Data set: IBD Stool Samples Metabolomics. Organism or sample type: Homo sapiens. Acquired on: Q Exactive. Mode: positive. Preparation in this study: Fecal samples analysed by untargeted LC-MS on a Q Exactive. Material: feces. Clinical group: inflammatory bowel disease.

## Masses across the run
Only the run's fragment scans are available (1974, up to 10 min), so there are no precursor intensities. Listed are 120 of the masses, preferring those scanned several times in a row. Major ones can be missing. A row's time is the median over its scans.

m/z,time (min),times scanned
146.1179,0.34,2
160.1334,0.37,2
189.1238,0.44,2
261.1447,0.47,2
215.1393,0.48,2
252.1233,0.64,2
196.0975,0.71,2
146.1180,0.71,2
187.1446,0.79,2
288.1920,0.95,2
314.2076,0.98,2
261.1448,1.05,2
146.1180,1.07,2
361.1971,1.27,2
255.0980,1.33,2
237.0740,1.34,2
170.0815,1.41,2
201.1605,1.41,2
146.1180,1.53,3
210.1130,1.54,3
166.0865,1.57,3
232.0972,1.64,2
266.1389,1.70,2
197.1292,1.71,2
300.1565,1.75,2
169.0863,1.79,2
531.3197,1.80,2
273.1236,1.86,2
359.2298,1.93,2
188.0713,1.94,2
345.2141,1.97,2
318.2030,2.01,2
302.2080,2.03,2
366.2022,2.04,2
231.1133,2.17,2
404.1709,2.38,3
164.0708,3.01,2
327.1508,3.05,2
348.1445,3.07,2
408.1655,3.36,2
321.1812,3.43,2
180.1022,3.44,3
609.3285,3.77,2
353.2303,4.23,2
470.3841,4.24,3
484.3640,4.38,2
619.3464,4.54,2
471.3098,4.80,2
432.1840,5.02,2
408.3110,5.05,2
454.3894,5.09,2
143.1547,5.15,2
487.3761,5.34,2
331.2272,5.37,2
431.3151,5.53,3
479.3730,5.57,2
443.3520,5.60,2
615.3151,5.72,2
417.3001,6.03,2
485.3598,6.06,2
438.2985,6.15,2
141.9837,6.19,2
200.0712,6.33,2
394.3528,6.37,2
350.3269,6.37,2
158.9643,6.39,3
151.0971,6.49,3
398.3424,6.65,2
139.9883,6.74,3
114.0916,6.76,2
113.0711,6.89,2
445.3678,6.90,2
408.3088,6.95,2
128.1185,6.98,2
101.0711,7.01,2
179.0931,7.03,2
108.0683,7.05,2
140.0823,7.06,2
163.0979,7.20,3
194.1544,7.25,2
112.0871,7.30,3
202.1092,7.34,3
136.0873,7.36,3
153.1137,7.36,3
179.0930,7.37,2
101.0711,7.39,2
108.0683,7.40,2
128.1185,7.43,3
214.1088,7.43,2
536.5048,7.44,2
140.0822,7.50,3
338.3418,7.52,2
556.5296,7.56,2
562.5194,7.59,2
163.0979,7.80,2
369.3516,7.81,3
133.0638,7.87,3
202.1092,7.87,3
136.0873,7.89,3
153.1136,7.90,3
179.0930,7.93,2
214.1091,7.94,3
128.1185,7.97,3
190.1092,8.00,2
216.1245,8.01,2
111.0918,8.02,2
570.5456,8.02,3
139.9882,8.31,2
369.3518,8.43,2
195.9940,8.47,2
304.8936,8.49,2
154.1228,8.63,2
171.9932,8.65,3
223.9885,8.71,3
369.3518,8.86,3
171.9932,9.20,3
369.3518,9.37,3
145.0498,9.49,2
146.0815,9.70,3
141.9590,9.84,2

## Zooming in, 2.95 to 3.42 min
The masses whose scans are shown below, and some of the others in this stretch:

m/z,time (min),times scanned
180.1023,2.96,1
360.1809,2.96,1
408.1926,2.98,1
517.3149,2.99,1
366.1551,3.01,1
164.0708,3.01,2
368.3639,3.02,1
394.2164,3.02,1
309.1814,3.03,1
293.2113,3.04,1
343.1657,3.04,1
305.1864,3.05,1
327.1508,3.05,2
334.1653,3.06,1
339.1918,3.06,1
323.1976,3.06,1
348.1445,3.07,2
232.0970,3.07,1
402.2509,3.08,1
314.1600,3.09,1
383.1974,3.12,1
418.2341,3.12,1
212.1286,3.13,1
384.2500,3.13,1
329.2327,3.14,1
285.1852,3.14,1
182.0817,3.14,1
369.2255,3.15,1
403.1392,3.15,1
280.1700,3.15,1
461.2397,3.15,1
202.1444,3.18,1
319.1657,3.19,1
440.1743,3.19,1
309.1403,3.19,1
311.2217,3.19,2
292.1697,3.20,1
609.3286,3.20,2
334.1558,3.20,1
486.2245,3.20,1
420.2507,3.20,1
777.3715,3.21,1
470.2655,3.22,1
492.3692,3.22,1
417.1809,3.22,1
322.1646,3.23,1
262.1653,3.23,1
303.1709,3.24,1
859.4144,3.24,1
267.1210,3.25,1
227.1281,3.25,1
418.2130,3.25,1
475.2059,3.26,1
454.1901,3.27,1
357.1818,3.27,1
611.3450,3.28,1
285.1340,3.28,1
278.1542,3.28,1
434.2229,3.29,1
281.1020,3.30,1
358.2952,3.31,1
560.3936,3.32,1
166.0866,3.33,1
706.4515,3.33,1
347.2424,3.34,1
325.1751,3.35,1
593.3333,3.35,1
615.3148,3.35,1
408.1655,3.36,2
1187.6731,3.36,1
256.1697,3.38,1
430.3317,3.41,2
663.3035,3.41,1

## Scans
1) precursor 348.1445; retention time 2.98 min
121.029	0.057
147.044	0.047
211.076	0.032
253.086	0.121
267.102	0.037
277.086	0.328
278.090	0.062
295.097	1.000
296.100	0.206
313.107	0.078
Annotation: Ion C18H22NO6+, likely [M+NH4]+ of C18H18O6; structure open.
Chance of each structure for C18H18O6 [M+NH4]+:
- O=C(O)CCc1ccc(Oc2cc(CCC(=O)O)ccc2O)cc1, p=9%
- O=C(O)CCc1ccc(O)c(-c2cc(CCC(=O)O)ccc2O)c1, p=8%
- O=C(O)CC(c1cccc(O)c1)C(CC(=O)O)c1cccc(O)c1 (in silico), p=3%
- other, p=80%
Annotated peaks:
- m/z 313.107 C18H17O5+ loss of H2O + NH3
- m/z 295.097 C18H15O4+ loss of 2 H2O + NH3
- m/z 277.086 C18H13O3+
- m/z 253.086 C16H13O3+
- m/z 147.044 C9H7O2+
- m/z 121.029 C7H5O2+

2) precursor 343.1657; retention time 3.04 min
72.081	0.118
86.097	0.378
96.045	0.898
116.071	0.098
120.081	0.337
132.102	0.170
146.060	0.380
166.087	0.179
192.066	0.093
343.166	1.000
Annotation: Composition C19H23N2O4+; not identified further. Likely class: Carboxylic acids and derivatives.
Annotated peaks:
- m/z 343.166 C19H23N2O4+ (precursor)
- m/z 192.066 C10H10NO3+
- m/z 166.087 C9H12NO2+
- m/z 146.060 C9H8NO+
- m/z 132.102 C6H14NO2+
- m/z 120.081 C8H10N+
- m/z 116.071 C5H10NO2+
- m/z 96.045 C5H6NO+
- m/z 86.097 C5H12N+
- m/z 72.081 C4H10N+

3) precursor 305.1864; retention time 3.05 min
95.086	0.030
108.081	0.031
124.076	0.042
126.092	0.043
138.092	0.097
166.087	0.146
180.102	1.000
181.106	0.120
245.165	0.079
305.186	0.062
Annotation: Composition C17H25N2O3+; not identified further.
Annotated peaks:
- m/z 305.186 C17H25N2O3+ (precursor)
- m/z 245.165 C15H21N2O+ loss of C2H4O2
- m/z 180.102 C10H14NO2+
- m/z 166.087 C9H12NO2+
- m/z 138.092 C8H12NO+
- m/z 126.092 C7H12NO+
- m/z 124.076 C7H10NO+

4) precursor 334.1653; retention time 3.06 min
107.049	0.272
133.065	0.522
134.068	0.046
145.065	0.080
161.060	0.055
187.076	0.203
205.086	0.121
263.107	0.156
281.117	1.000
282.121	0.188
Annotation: Ion C18H24NO5+, likely [M+NH4]+ of C18H20O5; structure open.
Annotated peaks:
- m/z 281.117 C18H17O3+ loss of 2 H2O + NH3
- m/z 263.107 C18H15O2+
- m/z 205.086 C12H13O3+
- m/z 187.076 C12H11O2+
- m/z 161.060 C10H9O2+
- m/z 145.065 C10H9O+
- m/z 133.065 C9H9O+
- m/z 107.049 C7H7O+

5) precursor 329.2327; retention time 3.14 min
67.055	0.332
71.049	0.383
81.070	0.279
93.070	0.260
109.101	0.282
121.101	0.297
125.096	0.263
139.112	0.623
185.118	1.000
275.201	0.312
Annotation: Best ion formula, uncertain: C18H33O5+.
Annotated peaks:
- m/z 275.201 C18H27O2+ loss of 3 H2O
- m/z 185.118 C10H17O3+
- m/z 139.112 C9H15O+
- m/z 125.096 C8H13O+
- m/z 121.101 C9H13+
- m/z 109.101 C8H13+
- m/z 93.070 C7H9+
- m/z 81.070 C6H9+
- m/z 71.049 C4H7O+
- m/z 67.055 C5H7+

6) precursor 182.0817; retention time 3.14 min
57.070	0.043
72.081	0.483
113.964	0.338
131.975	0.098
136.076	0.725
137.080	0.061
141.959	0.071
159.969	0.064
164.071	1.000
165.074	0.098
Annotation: Composition C9H12NO3+; not identified further.
Chance of each structure for C9H11NO3 [M+H]+:
- Tyrosine, NC(Cc1ccc(O)cc1)C(=O)O, p=6%
- CC1=C(C=O)C(=O)N2CCCC12O, p=4%
- other, p=90%
Annotated peaks:
- m/z 164.071 C9H10NO2+ loss of H2O
- m/z 136.076 C8H10NO+ loss of CH2O2
- m/z 57.070 C4H9+

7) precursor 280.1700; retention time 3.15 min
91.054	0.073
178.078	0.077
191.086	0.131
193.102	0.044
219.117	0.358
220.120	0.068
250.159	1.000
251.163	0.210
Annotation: Ion C19H22NO+, likely [M+H]+ of C19H21NO; structure open.
Annotated peaks:
- m/z 250.159 C18H20N+ loss of CH2O
- m/z 219.117 C17H15+ loss of C2H7NO
- m/z 193.102 C15H13+ loss of C4H9NO
- m/z 191.086 C15H11+ loss of C4H11NO
- m/z 91.054 C7H7+

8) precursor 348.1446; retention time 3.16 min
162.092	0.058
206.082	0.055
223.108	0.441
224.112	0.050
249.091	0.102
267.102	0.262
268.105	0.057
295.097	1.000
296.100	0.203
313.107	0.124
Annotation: Ion C18H22NO6+, likely [M+NH4]+ of C18H18O6; structure open.
Chance of each structure for C18H18O6 [M+NH4]+:
- O=C(O)CCc1ccc(O)c(-c2cc(CCC(=O)O)ccc2O)c1, p=20%
- 2,2-bis(3-hydroxyphenyl)hexanedioic acid, O=C(O)CCCC(C(=O)O)(c1cccc(O)c1)c1cccc(O)c1, p=5%
- other, p=75%
Annotated peaks:
- m/z 313.107 C18H17O5+ loss of H2O + NH3
- m/z 295.097 C18H15O4+ loss of 2 H2O + NH3
- m/z 267.102 C17H15O3+
- m/z 249.091 C17H13O2+
- m/z 206.082 C11H12NO3+
- m/z 162.092 C10H12NO+

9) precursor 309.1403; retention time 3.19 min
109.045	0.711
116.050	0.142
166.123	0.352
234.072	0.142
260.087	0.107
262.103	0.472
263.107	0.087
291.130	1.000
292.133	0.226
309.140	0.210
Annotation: Ion C19H18FN2O+, likely [M+H]+ of C19H17FN2O; structure open.
Chance of each structure:
- N#Cc1ccc2c(c1)COC2(CCCNCO)c1ccc(F)cc1 as [M+H-H2O]+, p=11%
- C=NCCCC1(c2ccc(F)cc2)OCc2cc(C#N)ccc21 as [M+H]+ (in silico), p=7%
- other, p=82%
Annotated peaks:
- m/z 309.140 C19H18FN2O+ (precursor)
- m/z 291.130 C19H16FN2+ loss of H2O
- m/z 262.103 C18H13FN+ loss of CH5NO
- m/z 260.087 C18H11FN+
- m/z 234.072 C16H9FN+ loss of C3H9NO
- m/z 116.050 C8H6N+
- m/z 109.045 C7H6F+

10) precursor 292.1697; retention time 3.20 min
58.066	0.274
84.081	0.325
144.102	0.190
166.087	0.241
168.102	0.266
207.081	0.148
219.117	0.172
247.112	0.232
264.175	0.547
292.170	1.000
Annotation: Best ion formula, uncertain: C20H22NO+.
Chance of each structure for C20H21NO [M+H]+:
- CN(C)CCC=C1c2ccccc2C2OC2c2ccccc21, p=15%
- CN(C)CCC=C1c2ccccc2C=Cc2ccc(O)cc21, p=11%
- CN(C)CCC=C1c2ccccc2C=Cc2cc(O)ccc21, p=6%
- CN(C)CCC=C1c2ccccc2C=Cc2c(O)cccc21, p=5%
- other, p=63%
Annotated peaks:
- m/z 292.170 C20H22NO+ (precursor)
- m/z 264.175 C19H22N+ loss of CO
- m/z 247.112 C18H15O+ loss of C2H7N
- m/z 219.117 C17H15+ loss of C3H7NO
- m/z 207.081 C15H11O+ loss of C5H11N
- m/z 84.081 C5H10N+
- m/z 58.066 C3H8N+

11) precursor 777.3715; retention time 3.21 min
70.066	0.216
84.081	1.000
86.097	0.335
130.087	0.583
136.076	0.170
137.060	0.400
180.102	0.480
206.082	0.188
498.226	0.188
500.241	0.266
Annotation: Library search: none. No confident formula. By mass alone: 137.060 C8H9O2+, 136.076 C8H10NO+, 130.087 C6H12NO2+, 86.097 C5H12N+, 84.081 C5H10N+, 70.066 C4H8N+. Possible markers: 136.076 (tyrosine immonium), 86.097 (leucine or isoleucine immonium), 84.081 (lysine or pipecolate immonium).

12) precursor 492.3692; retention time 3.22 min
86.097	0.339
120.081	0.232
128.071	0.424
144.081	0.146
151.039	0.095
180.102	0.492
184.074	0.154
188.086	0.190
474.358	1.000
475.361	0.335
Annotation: Best ion formula, uncertain: C29H50NO5+.
Annotated peaks:
- m/z 474.358 C29H48NO4+ loss of H2O
- m/z 180.102 C10H14NO2+
- m/z 151.039 C8H7O3+
- m/z 144.081 C10H10N+
- m/z 128.071 C6H10NO2+
- m/z 120.081 C8H10N+
- m/z 86.097 C5H12N+

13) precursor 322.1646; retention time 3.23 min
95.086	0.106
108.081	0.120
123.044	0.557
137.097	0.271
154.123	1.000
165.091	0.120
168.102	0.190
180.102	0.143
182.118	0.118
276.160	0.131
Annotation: Level 4: C17H23NO5 | [M+H]+.
Annotated peaks:
- m/z 276.160 C16H22NO3+ loss of CH2O2
- m/z 182.118 C10H16NO2+
- m/z 180.102 C10H14NO2+
- m/z 168.102 C9H14NO2+
- m/z 165.091 C10H13O2+
- m/z 154.123 C9H16NO+
- m/z 137.097 C9H13O+
- m/z 123.044 C7H7O2+
- m/z 108.081 C7H10N+
- m/z 95.086 C7H11+

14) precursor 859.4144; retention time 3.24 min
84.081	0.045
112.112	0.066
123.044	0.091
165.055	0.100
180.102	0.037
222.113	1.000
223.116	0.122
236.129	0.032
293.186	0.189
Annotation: [M+H]+ of C46H58N4O12, probably O=C(CCc1ccc(O)c(O)c1)NCCCN(CCCCN(CCCNC(=O)CCc1ccc(O)c(O)c1)C(=O)CCc1ccc(O)c(O)c1)C(=O)CCc1ccc(O)c(O)c1.
Chance of each structure for C46H58N4O12 [M+H]+:
- O=C(CCc1ccc(O)c(O)c1)NCCCN(CCCCN(CCCNC(=O)CCc1ccc(O)c(O)c1)C(=O)CCc1ccc(O)c(O)c1)C(=O)CCc1ccc(O)c(O)c1, p=74%
- other, p=26%
Annotated peaks:
- m/z 293.186 C16H25N2O3+
- m/z 222.113 C12H16NO3+ from *CCCNC(=O)CCc1ccc(O)c(O)c1
- m/z 165.055 C9H9O3+ from *C(=O)CCc1ccc(O)c(O)c1
- m/z 123.044 C7H7O2+ from *Cc1ccc(O)c(O)c1
- m/z 112.112 C7H14N+
- m/z 84.081 C5H10N+

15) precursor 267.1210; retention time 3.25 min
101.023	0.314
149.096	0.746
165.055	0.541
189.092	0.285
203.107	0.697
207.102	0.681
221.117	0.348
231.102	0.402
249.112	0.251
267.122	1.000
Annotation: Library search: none. No confident formula. By mass alone: 149.096 C10H13O+, 101.023 C4H5O3+.

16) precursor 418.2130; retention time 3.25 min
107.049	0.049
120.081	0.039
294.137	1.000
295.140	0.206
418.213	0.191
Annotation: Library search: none. Formula candidates: C25H28N3O3+ 0.64. If right, neutral C25H27N3O3, [M+H]+.

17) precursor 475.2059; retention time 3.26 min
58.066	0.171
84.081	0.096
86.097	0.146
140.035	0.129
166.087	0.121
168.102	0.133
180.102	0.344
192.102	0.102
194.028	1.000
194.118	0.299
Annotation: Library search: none. Formula candidates: C28H31N2O3S+ 0.36. By mass alone: 140.035 C6H6NO3+, 86.097 C5H12N+, 84.081 C5H10N+, 58.066 C3H8N+.

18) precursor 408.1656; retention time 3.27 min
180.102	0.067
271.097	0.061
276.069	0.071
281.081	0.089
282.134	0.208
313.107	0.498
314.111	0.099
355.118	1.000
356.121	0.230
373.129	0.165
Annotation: Composition C20H26NO8+; not identified further.
Annotated peaks:
- m/z 373.129 C20H21O7+ loss of H2O + NH3
- m/z 355.118 C20H19O6+ loss of 2 H2O + NH3
- m/z 313.107 C18H17O5+
- m/z 282.134 C14H20NO5+
- m/z 281.081 C17H13O4+
- m/z 271.097 C16H15O4+
- m/z 180.102 C10H14NO2+

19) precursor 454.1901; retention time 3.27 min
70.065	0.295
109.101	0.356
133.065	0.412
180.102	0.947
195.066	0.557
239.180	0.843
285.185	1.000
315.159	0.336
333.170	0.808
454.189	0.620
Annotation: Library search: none. Formula candidates: C22H32NO7S+ 0.83. If C22H32NO7S+: peaks explained: 333.170 C19H25O5+, 315.159 C19H23O4+, 285.185 C19H25O2+, 239.180 C18H23+, 195.066 C10H11O4+, 180.102 C10H14NO2+, 133.065 C9H9O+, 109.101 C8H13+, 70.065 C4H8N+.

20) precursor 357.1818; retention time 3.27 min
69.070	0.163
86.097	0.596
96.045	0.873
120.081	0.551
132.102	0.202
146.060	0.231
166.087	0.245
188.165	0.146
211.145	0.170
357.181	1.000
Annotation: Best ion formula, uncertain: C20H25N2O4+.
Annotated peaks:
- m/z 357.181 C20H25N2O4+ (precursor)
- m/z 211.145 C11H19N2O2+
- m/z 166.087 C9H12NO2+
- m/z 146.060 C9H8NO+
- m/z 132.102 C6H14NO2+
- m/z 120.081 C8H10N+
- m/z 96.045 C5H6NO+
- m/z 86.097 C5H12N+
- m/z 69.070 C5H9+

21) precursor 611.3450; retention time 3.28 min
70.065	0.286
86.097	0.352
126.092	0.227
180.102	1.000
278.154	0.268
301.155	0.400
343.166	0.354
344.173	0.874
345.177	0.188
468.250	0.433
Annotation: Ion C33H47N4O7+, likely [M+H]+ of C33H46N4O7; structure open.
Annotated peaks:
- m/z 468.250 C26H34N3O5+
- m/z 344.173 C19H24N2O4+•
- m/z 343.166 C19H23N2O4+
- m/z 301.155 C17H21N2O3+
- m/z 278.154 C19H20NO+
- m/z 180.102 C10H14NO2+
- m/z 126.092 C7H12NO+
- m/z 86.097 C5H12N+
- m/z 70.065 C4H8N+

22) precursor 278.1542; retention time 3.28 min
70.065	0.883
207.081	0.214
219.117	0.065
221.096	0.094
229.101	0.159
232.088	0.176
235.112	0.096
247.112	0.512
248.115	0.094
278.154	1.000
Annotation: Composition C19H20NO+; not identified further.
Annotated peaks:
- m/z 278.154 C19H20NO+ (precursor)
- m/z 247.112 C18H15O+ loss of CH5N
- m/z 235.112 C17H15O+ loss of C2H5N
- m/z 232.088 C17H12O+•
- m/z 229.101 C18H13+
- m/z 221.096 C16H13O+ loss of C3H7N
- m/z 219.117 C17H15+ loss of C2H5NO
- m/z 207.081 C15H11O+ loss of C4H9N
- m/z 70.065 C4H8N+

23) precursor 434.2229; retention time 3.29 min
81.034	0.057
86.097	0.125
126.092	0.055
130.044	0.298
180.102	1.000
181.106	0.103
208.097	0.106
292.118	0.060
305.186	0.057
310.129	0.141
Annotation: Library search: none. No confident formula. By mass alone: 126.092 C7H12NO+, 86.097 C5H12N+, 81.034 C5H5O+.

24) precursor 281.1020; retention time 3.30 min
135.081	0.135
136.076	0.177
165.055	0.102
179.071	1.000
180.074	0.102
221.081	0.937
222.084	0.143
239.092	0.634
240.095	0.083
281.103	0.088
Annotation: Ion C14H17O6+, likely [M+H]+ of C14H16O6; structure open.
Annotated peaks:
- m/z 281.103 C14H17O6+ (precursor)
- m/z 239.092 C12H15O5+ loss of C2H2O
- m/z 221.081 C12H13O4+ loss of C2H4O2
- m/z 179.071 C10H11O3+
- m/z 165.055 C9H9O3+
- m/z 135.081 C9H11O+

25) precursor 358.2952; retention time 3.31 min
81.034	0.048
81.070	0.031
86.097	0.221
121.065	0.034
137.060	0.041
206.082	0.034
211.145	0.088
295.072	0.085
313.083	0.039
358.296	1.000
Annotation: Best ion formula, uncertain: C20H40NO4+. The call may need more than this one scan.
Annotated peaks:
- m/z 358.296 C20H40NO4+ (precursor)
- m/z 137.060 C8H9O2+
- m/z 121.065 C8H9O+
- m/z 81.070 C6H9+
- m/z 81.034 C5H5O+

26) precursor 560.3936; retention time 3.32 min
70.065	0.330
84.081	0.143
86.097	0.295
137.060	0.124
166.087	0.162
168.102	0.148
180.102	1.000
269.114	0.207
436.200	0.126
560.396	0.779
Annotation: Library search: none. No confident formula. By mass alone: 168.102 C9H14NO2+, 137.060 C8H9O2+, 86.097 C5H12N+, 84.081 C5H10N+, 70.065 C4H8N+. Possible markers: 86.097 (leucine or isoleucine immonium), 70.065 (proline immonium).

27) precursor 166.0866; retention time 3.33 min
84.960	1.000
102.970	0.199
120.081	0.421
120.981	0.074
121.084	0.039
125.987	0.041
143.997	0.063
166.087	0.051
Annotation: Composition C9H12NO2+; not identified further. Possibly formed in the source. Much of the strong signal is not assigned to this ion.

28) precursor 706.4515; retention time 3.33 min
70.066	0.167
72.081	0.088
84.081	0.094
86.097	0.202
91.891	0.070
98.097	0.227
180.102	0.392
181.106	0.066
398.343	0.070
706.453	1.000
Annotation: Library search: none. No confident formula. By mass alone: 98.097 C6H12N+, 86.097 C5H12N+, 84.081 C5H10N+, 72.081 C4H10N+, 70.066 C4H8N+. Possible markers: 86.097 (leucine or isoleucine immonium), 84.081 (lysine or pipecolate immonium), 70.066 (proline immonium).

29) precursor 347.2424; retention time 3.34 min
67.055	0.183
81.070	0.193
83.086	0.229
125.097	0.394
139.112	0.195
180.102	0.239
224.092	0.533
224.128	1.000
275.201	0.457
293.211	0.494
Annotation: Ion C18H35O6+, likely [M+H]+ of C18H34O6; structure open.
Annotated peaks:
- m/z 293.211 C18H29O3+ loss of 3 H2O
- m/z 275.201 C18H27O2+
- m/z 139.112 C9H15O+
- m/z 125.097 C8H13O+
- m/z 83.086 C6H11+
- m/z 81.070 C6H9+
- m/z 67.055 C5H7+

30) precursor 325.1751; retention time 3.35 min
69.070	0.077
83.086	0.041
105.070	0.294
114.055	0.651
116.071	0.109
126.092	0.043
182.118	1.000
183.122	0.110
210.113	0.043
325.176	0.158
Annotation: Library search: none. Formula candidates: C16H25N2O5+ 0.58. If right, neutral C16H24N2O5, [M+H]+. If C16H25N2O5+: peaks explained: 210.113 C11H16NO3+, 182.118 C10H16NO2+, 126.092 C7H12NO+, 116.071 C5H10NO2+, 114.055 C5H8NO2+, 105.070 C8H9+, 83.086 C6H11+, 69.070 C5H9+.

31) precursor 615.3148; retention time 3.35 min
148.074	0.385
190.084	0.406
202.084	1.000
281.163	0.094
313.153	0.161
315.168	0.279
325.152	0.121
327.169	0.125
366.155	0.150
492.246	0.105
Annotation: Tentatively Urobilinogen, CCC1=C(C)C(Cc2[nH]c(Cc3[nH]c(CC4NC(=O)C(C)=C4CC)c(C)c3CCC(=O)O)c(CCC(=O)O)c2C)NC1=O (C33H44N4O6, [M+Na]+). Likely class: Tetrapyrroles and derivatives.
Chance of each structure for C33H44N4O6 [M+Na]+:
- Urobilinogen, CCC1=C(C)C(Cc2[nH]c(Cc3[nH]c(CC4NC(=O)C(C)=C4CC)c(C)c3CCC(=O)O)c(CCC(=O)O)c2C)NC1=O, p=63%
- CCC1=C(C)C(Cc2[nH]c(Cc3[nH]c(CC4NC(=O)C(CC)=C4C)c(C)c3CCC(=O)O)c(CCC(=O)O)c2C)NC1=O, p=4%
- other, p=33%
Annotated peaks:
- m/z 492.246 C26H35N3NaO5+
- m/z 327.169 C17H24N2NaO3+
- m/z 313.153 C16H22N2NaO3+
- m/z 281.163 C16H22N2NaO+
- m/z 202.084 C10H13NNaO2+
- m/z 190.084 C9H13NNaO2+
- m/z 148.074 C7H11NNaO+

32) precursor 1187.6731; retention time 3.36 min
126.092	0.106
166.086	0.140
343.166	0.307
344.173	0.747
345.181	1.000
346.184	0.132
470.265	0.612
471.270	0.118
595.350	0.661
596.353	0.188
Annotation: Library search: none. No confident formula. By mass alone: 126.092 C7H12NO+.

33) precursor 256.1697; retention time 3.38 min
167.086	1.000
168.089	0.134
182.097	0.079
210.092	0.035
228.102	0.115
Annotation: Composition C17H22NO+; not identified further.
Annotated peaks:
- m/z 182.097 C13H12N+ loss of C4H10O
- m/z 167.086 C13H11+ loss of C4H11NO

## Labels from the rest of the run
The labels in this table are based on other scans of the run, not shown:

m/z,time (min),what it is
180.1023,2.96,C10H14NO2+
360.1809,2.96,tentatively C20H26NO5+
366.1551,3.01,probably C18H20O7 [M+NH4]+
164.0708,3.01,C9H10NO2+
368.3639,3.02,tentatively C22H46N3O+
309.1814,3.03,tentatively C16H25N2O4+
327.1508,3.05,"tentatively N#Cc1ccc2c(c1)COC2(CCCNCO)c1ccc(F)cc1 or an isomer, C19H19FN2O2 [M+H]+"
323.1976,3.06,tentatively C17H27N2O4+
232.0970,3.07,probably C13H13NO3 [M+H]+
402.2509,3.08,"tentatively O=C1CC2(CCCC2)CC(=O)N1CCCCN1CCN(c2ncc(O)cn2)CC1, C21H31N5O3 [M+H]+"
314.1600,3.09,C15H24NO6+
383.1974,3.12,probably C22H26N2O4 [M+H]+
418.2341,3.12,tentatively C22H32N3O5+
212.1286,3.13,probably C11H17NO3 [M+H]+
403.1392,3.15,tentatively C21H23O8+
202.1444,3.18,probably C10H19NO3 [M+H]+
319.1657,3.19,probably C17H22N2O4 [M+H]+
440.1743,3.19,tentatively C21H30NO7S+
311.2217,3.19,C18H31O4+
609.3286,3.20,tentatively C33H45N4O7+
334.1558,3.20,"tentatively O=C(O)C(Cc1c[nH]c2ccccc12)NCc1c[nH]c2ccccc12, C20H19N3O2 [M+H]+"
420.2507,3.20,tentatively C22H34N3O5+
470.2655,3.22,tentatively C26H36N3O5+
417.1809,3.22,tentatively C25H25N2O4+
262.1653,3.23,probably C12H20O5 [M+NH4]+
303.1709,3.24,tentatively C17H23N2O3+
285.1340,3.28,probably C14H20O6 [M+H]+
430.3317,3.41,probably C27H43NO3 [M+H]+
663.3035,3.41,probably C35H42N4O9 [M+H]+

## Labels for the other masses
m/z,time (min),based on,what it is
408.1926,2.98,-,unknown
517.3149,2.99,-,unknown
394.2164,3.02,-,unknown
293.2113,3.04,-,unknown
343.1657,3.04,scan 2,C19H23N2O4+
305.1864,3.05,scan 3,C17H25N2O3+
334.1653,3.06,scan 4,probably C18H20O5 [M+NH4]+
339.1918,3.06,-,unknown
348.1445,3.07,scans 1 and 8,probably C18H18O6 [M+NH4]+
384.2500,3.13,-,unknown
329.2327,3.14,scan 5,tentatively C18H33O5+
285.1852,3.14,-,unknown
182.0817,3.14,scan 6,C9H12NO3+
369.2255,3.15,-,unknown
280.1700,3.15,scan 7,probably C19H21NO [M+H]+
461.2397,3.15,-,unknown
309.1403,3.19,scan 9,probably C19H17FN2O [M+H]+
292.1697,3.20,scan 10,tentatively C20H22NO+
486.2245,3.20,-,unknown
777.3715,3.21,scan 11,unknown
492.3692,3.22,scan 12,tentatively C29H50NO5+
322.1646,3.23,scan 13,probably C17H23NO5 [M+H]+
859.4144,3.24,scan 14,"likely O=C(CCc1ccc(O)c(O)c1)NCCCN(CCCCN(CCCNC(=O)CCc1ccc(O)c(O)c1)C(=O)CCc1ccc(O)c(O)c1)C(=O)CCc1ccc(O)c(O)c1, C46H58N4O12 [M+H]+"
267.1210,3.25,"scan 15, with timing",probably [M+Na]+ of the molecule that gives 262.1653 (C12H20O5)
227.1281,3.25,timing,probably [M+H-H2O]+ of the molecule that gives 262.1653 (C12H20O5)
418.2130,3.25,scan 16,unknown
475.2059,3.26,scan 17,unknown
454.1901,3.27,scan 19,unknown
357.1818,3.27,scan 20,tentatively C20H25N2O4+
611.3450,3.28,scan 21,probably C33H46N4O7 [M+H]+
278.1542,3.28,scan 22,C19H20NO+
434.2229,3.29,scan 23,unknown
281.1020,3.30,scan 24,probably C14H16O6 [M+H]+
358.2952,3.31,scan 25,tentatively C20H40NO4+
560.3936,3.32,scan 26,unknown
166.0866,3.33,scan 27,probably C9H12NO2+ (the spectrum may be mixed)
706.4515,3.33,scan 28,unknown
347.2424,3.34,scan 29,probably C18H34O6 [M+H]+
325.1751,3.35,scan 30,unknown
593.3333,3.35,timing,probably [M+H]+ of the molecule that gives 615.3148 (tentatively Urobilinogen)
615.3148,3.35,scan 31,"tentatively Urobilinogen, C33H44N4O6 [M+Na]+"
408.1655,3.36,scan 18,C20H26NO8+
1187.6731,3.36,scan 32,unknown
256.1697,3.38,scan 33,C17H22NO+

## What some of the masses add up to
- At 3.23 min, 3 masses probably come from one molecule, C12H20O5: 262.1653 [M+NH4]+, 267.1210 [M+Na]+ and 227.1281 [M+H-H2O]+.
- At 3.35 min, 2 masses probably come from one molecule, tentatively Urobilinogen (C33H44N4O6): 615.3148 [M+Na]+ and 593.3333 [M+H]+.